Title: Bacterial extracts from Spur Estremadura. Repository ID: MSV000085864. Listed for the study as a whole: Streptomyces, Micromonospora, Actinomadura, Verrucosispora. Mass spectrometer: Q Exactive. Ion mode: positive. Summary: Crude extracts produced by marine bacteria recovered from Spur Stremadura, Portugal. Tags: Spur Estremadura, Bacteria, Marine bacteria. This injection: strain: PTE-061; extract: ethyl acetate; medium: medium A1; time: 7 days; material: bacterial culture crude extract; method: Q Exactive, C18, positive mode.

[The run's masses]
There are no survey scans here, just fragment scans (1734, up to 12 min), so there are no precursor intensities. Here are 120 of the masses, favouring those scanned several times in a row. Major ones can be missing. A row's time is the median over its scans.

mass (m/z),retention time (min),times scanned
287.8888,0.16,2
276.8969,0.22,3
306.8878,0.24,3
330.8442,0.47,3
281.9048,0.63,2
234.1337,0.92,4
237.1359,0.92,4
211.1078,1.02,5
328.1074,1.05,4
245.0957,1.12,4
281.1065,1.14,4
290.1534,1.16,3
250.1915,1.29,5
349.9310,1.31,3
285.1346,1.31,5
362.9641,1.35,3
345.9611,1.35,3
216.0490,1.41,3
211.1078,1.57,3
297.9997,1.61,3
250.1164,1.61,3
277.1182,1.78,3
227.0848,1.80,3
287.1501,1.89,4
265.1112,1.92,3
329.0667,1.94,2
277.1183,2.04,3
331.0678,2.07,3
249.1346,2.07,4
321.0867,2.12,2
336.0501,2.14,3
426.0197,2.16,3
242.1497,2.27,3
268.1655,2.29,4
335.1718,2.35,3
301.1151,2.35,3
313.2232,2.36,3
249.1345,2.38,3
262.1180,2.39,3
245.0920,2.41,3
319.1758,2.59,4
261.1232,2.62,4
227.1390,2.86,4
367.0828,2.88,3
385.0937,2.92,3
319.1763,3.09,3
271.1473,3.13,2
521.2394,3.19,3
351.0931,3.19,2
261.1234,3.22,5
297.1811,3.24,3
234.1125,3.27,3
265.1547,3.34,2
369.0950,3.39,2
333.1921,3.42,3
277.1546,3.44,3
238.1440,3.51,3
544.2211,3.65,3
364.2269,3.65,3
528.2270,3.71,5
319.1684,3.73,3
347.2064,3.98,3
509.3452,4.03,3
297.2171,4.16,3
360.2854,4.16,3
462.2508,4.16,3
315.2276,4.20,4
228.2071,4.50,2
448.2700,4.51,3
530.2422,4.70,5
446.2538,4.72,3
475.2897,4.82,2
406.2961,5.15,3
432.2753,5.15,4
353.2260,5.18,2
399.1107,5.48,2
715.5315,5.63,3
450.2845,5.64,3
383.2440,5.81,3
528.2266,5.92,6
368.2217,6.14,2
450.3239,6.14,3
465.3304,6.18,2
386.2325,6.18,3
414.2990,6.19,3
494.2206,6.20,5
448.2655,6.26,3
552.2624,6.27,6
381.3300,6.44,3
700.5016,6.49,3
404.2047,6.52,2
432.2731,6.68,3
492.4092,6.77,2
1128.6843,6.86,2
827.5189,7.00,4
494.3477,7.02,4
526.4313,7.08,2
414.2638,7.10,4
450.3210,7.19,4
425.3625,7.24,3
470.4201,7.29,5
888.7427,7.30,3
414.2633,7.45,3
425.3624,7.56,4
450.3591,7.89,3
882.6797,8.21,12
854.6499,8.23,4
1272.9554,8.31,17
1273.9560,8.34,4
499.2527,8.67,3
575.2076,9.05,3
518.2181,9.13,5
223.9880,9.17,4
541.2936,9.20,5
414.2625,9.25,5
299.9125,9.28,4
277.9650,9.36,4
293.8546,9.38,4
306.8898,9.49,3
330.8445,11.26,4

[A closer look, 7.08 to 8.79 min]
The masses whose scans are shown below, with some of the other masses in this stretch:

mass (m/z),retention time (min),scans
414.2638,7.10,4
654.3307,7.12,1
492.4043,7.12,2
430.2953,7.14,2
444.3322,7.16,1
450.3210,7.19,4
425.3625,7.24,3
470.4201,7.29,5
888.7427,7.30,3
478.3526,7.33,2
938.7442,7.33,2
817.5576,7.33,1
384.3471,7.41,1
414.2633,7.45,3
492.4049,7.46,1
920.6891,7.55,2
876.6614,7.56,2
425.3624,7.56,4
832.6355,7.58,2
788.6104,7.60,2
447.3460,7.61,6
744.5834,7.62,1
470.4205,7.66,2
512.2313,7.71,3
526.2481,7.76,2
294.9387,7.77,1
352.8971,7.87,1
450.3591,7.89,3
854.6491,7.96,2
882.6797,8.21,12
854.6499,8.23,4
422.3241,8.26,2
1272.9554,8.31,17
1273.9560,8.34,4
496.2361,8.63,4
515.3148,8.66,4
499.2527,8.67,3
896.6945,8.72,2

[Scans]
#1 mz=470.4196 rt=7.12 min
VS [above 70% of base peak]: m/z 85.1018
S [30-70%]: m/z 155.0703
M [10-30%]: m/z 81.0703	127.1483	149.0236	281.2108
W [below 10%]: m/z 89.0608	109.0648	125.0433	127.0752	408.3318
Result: Composition C28H56NO4+; not identified further. Likely class: Fatty Acyls.
Peak assignments: m/z 81.0703 C6H9+; m/z 85.1018 C6H13+; m/z 109.0648 C7H9O+; m/z 127.0752 C7H11O2+; m/z 127.1483 C9H19+; m/z 155.0703 C8H11O3+

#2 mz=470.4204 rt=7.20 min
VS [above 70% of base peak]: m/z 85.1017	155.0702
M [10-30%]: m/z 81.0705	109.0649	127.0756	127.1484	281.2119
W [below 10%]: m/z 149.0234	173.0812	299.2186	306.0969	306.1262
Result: Composition C28H56NO4+; not identified further. Likely class: Fatty Acyls.
Peak assignments: m/z 81.0705 C6H9+; m/z 85.1017 C6H13+; m/z 109.0649 C7H9O+; m/z 127.0756 C7H11O2+; m/z 127.1484 C9H19+; m/z 155.0702 C8H11O3+; m/z 173.0812 C8H13O4+

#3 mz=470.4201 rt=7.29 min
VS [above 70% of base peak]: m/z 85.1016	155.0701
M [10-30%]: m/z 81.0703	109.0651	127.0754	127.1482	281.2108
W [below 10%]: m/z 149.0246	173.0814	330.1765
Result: Composition C28H56NO4+; not identified further. Likely class: Fatty Acyls.
Peak assignments: m/z 81.0703 C6H9+; m/z 85.1016 C6H13+; m/z 109.0651 C7H9O+; m/z 127.0754 C7H11O2+; m/z 127.1482 C9H19+; m/z 155.0701 C8H11O3+; m/z 173.0814 C8H13O4+

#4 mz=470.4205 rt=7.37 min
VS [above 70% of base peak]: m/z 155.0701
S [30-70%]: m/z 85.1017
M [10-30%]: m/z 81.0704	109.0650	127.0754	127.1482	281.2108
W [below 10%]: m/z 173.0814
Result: Composition C28H56NO4+; not identified further. Likely class: Fatty Acyls.
Peak assignments: m/z 81.0704 C6H9+; m/z 85.1017 C6H13+; m/z 109.0650 C7H9O+; m/z 127.0754 C7H11O2+; m/z 127.1482 C9H19+; m/z 155.0701 C8H11O3+; m/z 173.0814 C8H13O4+

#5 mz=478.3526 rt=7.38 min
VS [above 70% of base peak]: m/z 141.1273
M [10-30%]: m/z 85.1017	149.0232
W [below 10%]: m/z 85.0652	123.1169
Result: Best ion formula, uncertain: C28H48NO5+.
Peak assignments: m/z 85.0652 C5H9O+; m/z 85.1017 C6H13+; m/z 123.1169 C9H15+; m/z 141.1273 C9H17O+; m/z 149.0232 C8H5O3+

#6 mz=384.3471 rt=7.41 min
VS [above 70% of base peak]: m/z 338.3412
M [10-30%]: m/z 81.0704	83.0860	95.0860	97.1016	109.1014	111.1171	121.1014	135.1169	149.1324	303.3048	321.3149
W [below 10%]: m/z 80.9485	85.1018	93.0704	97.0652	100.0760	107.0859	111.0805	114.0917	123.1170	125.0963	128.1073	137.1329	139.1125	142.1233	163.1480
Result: Ion C23H46NO3+, likely [M+H]+ of C23H45NO3; structure open.
Peak assignments: m/z 81.0704 C6H9+; m/z 83.0860 C6H11+; m/z 85.1018 C6H13+; m/z 93.0704 C7H9+; m/z 95.0860 C7H11+; m/z 97.0652 C6H9O+; m/z 97.1016 C7H13+; m/z 100.0760 C5H10NO+; m/z 107.0859 C8H11+; m/z 109.1014 C8H13+; m/z 111.0805 C7H11O+; m/z 111.1171 C8H15+; m/z 114.0917 C6H12NO+; m/z 121.1014 C9H13+; m/z 123.1170 C9H15+; m/z 125.0963 C8H13O+; m/z 128.1073 C7H14NO+; m/z 135.1169 C10H15+; m/z 137.1329 C10H17+; m/z 139.1125 C9H15O+; m/z 142.1233 C8H16NO+; m/z 149.1324 C11H17+; m/z 163.1480 C12H19+; m/z 303.3048 C22H39+; m/z 321.3149 C22H41O+ (loss of CH5NO2); m/z 338.3412 C22H44NO+ (loss of CH2O2)
Chance of each structure for C23H45NO3 [M+H]+: 23-amino-23-oxotricosanoic acid, NC(=O)CCCCCCCCCCCCCCCCCCCCCC(=O)O: 0.14; not listed: 0.86

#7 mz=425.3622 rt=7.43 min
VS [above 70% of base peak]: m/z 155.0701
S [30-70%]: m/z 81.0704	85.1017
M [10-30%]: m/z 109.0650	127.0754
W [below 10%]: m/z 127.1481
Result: Likely DINCH, CC(C)CCCCCCOC(=O)C1CCCCC1C(=O)OCCCCCCC(C)C (C26H48O4, [M+H]+). Likely class: Fatty Acyls.
Peak assignments: m/z 81.0704 C6H9+; m/z 85.1017 C6H13+ (*CCCC(C)C); m/z 109.0650 C7H9O+; m/z 127.0754 C7H11O2+; m/z 127.1481 C9H19+ (*CCCCCCC(C)C); m/z 155.0701 C8H11O3+
Chance of each structure for C26H48O4 [M+H]+: DINCH, CC(C)CCCCCCOC(=O)C1CCCCC1C(=O)OCCCCCCC(C)C: 0.82; dinonyl cyclohexane-1,2-dicarboxylate, CCCCCCCCCOC(=O)C1CCCCC1C(=O)OCCCCCCCCC: 0.04; not listed: 0.14

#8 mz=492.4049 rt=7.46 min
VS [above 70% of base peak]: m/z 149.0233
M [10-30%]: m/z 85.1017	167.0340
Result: Ion C30H54NO4+, likely [M+NH4]+ of C30H50O4; structure open. Likely class: Benzene and substituted derivatives.
Peak assignments: m/z 85.1017 C6H13+; m/z 149.0233 C8H5O3+; m/z 167.0340 C8H7O4+
Chance of each structure for C30H50O4 [M+NH4]+: Diundecyl phthalate, CCCCCCCCCCCOC(=O)c1ccccc1C(=O)OCCCCCCCCCCC: 0.04; bis(9-methyldecyl) benzene-1,4-dicarboxylate, CC(C)CCCCCCCCOC(=O)c1ccc(C(=O)OCCCCCCCCC(C)C)cc1: 0.03; CCCCCCCCCCCCOC(=O)c1ccc(C(=O)OCCCCCCCCCC)cc1 (in silico): 0.03; not listed: 0.90

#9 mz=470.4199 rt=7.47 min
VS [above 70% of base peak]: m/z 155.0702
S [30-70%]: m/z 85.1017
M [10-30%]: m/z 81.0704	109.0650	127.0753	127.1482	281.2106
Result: Composition C28H56NO4+; not identified further. Likely class: Fatty Acyls.
Peak assignments: m/z 81.0704 C6H9+; m/z 85.1017 C6H13+; m/z 109.0650 C7H9O+; m/z 127.0753 C7H11O2+; m/z 127.1482 C9H19+; m/z 155.0702 C8H11O3+

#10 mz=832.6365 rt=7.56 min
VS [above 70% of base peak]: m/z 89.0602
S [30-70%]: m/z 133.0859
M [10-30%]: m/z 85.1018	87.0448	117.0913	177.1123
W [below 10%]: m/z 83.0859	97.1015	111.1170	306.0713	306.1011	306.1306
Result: Ion C42H90NO14+, likely [M+NH4]+ of C42H86O14; structure open. Likely class: Organooxygen compounds.
Peak assignments: m/z 83.0859 C6H11+; m/z 85.1018 C6H13+; m/z 87.0448 C4H7O2+; m/z 89.0602 C4H9O2+; m/z 97.1015 C7H13+; m/z 111.1170 C8H15+; m/z 117.0913 C6H13O2+; m/z 133.0859 C6H13O3+; m/z 177.1123 C8H17O4+

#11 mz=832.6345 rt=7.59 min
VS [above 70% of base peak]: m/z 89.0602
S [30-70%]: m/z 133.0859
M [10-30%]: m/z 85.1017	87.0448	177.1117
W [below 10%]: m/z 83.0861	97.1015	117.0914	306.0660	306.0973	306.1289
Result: Ion C42H90NO14+, likely [M+NH4]+ of C42H86O14; structure open. Likely class: Organooxygen compounds.
Peak assignments: m/z 83.0861 C6H11+; m/z 85.1017 C6H13+; m/z 87.0448 C4H7O2+; m/z 89.0602 C4H9O2+; m/z 97.1015 C7H13+; m/z 117.0914 C6H13O2+; m/z 133.0859 C6H13O3+; m/z 177.1117 C8H17O4+; m/z 306.0660 C7H16NO12+

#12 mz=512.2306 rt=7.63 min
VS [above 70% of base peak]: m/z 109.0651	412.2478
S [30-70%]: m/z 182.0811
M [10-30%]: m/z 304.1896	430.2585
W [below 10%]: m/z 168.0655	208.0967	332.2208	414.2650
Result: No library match. Formula candidates: C25H38NO8S+ 0.83. If right, neutral C25H37NO8S, [M+H]+. If C25H38NO8S+: assigned product ions: 430.2585 C25H36NO5+, 414.2650 C25H36NO4+, 412.2478 C25H34NO4+, 332.2208 C20H30NO3+, 208.0967 C11H14NO3+, 182.0811 C9H12NO3+, 168.0655 C8H10NO3+, 109.0651 C7H9O+.

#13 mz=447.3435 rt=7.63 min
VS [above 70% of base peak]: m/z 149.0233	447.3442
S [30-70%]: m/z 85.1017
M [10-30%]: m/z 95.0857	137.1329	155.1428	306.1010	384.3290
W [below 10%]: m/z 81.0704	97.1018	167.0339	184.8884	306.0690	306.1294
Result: This mass peaks at the same time as that of scan 7, and together they fit one molecule, C26H48O4, as [M+H]+ there and [M+Na]+ here. That would make the ion C26H48NaO4+.

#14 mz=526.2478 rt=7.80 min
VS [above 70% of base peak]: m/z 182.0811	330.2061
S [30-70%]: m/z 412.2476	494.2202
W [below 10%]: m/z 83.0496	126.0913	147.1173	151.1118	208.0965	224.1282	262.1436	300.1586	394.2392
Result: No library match. Formula candidates: C26H40NO8S+ 0.46. Small ions: 151.1118 C10H15O+, 83.0496 C5H7O+.

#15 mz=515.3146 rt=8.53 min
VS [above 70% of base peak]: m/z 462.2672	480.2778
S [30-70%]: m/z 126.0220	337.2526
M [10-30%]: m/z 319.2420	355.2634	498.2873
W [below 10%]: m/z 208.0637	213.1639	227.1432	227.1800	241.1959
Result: Level 3: related to the [M+NH4]+ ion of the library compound, CC(CCC(=O)O)C1CCC2C3C(O)CC4CC(NCCS(=O)(=O)O)CCC4(C)C3CCC12C, with -H2 (-2.0157 Da). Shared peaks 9, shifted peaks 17. That gives C26H43NO6S ([M+NH4]+). The formula is firmer than the structure.
Peak assignments: m/z 126.0220 C2H8NO3S+; m/z 213.1639 C16H21+; m/z 227.1432 C16H19O+; m/z 355.2634 C24H35O2+; m/z 462.2672 C26H40NO4S+ (loss of 2 H2O + NH3); m/z 480.2778 C26H42NO5S+ (loss of H2O + NH3); m/z 498.2873 C26H44NO6S+ (loss of NH3)

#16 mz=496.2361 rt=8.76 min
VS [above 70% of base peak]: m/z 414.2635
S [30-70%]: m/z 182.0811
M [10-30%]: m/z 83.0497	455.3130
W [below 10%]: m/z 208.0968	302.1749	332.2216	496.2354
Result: Ion C25H38NO7S+, likely [M+H]+ of C25H37NO7S; structure open. Likely class: Prenol lipids.
Peak assignments: m/z 83.0497 C5H7O+; m/z 182.0811 C9H12NO3+; m/z 208.0968 C11H14NO3+; m/z 302.1749 C18H24NO3+ (loss of C7H14O4S); m/z 332.2216 C20H30NO3+ (loss of C5H8O4S); m/z 414.2635 C25H36NO4+ (loss of H2O3S); m/z 496.2354 C25H38NO7S+ (precursor)

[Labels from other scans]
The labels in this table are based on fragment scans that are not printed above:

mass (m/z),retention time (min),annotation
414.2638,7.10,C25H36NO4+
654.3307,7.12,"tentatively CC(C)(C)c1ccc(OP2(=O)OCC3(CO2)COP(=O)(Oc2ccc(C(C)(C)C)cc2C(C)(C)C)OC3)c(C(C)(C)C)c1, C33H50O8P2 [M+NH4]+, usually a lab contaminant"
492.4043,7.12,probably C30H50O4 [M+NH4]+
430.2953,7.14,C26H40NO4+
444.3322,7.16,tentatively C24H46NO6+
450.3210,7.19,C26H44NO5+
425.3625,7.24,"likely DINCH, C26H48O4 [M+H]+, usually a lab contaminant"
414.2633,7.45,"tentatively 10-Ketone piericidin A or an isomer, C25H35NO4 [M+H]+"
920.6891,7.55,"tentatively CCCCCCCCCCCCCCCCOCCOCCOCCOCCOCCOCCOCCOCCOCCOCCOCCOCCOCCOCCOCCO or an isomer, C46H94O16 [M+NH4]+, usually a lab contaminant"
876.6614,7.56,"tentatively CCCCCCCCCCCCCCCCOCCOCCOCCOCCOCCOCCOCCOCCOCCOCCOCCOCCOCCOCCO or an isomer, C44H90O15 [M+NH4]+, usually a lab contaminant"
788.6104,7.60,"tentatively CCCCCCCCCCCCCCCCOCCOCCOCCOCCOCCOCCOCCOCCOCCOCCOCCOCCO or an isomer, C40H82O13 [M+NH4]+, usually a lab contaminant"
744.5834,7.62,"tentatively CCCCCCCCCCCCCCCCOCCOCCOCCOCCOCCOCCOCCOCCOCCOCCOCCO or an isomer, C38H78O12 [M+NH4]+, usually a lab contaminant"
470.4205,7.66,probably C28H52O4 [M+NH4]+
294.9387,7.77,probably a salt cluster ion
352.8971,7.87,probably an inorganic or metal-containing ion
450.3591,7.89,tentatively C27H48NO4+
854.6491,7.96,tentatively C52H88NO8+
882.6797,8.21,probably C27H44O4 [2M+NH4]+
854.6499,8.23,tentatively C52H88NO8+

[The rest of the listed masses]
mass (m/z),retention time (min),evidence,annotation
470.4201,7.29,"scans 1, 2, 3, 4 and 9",C28H56NO4+
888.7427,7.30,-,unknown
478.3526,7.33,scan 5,tentatively C28H48NO5+
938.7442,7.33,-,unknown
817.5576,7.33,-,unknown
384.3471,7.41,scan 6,probably C23H45NO3 [M+H]+
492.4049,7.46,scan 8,probably C30H50O4 [M+NH4]+
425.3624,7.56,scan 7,"likely DINCH, C26H48O4 [M+H]+, usually a lab contaminant"
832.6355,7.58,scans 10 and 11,probably C42H86O14 [M+NH4]+
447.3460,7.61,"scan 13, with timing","probably [M+Na]+ of the molecule that gives 425.3624 (likely DINCH), usually a lab contaminant"
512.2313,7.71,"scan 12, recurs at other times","unknown (perhaps background, or a peak's tail)"
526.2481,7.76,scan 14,unknown
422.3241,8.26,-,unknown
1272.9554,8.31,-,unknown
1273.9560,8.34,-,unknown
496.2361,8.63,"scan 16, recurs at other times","probably C25H37NO7S [M+H]+ (perhaps background, or a peak's tail)"
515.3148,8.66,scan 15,probably C26H43NO6S [M+NH4]+
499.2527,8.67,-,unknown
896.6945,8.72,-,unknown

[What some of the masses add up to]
- At 7.56 min, 2 masses probably come from one molecule, likely DINCH (C26H48O4), usually a lab contaminant: 425.3624 [M+H]+ and 447.3460 [M+Na]+.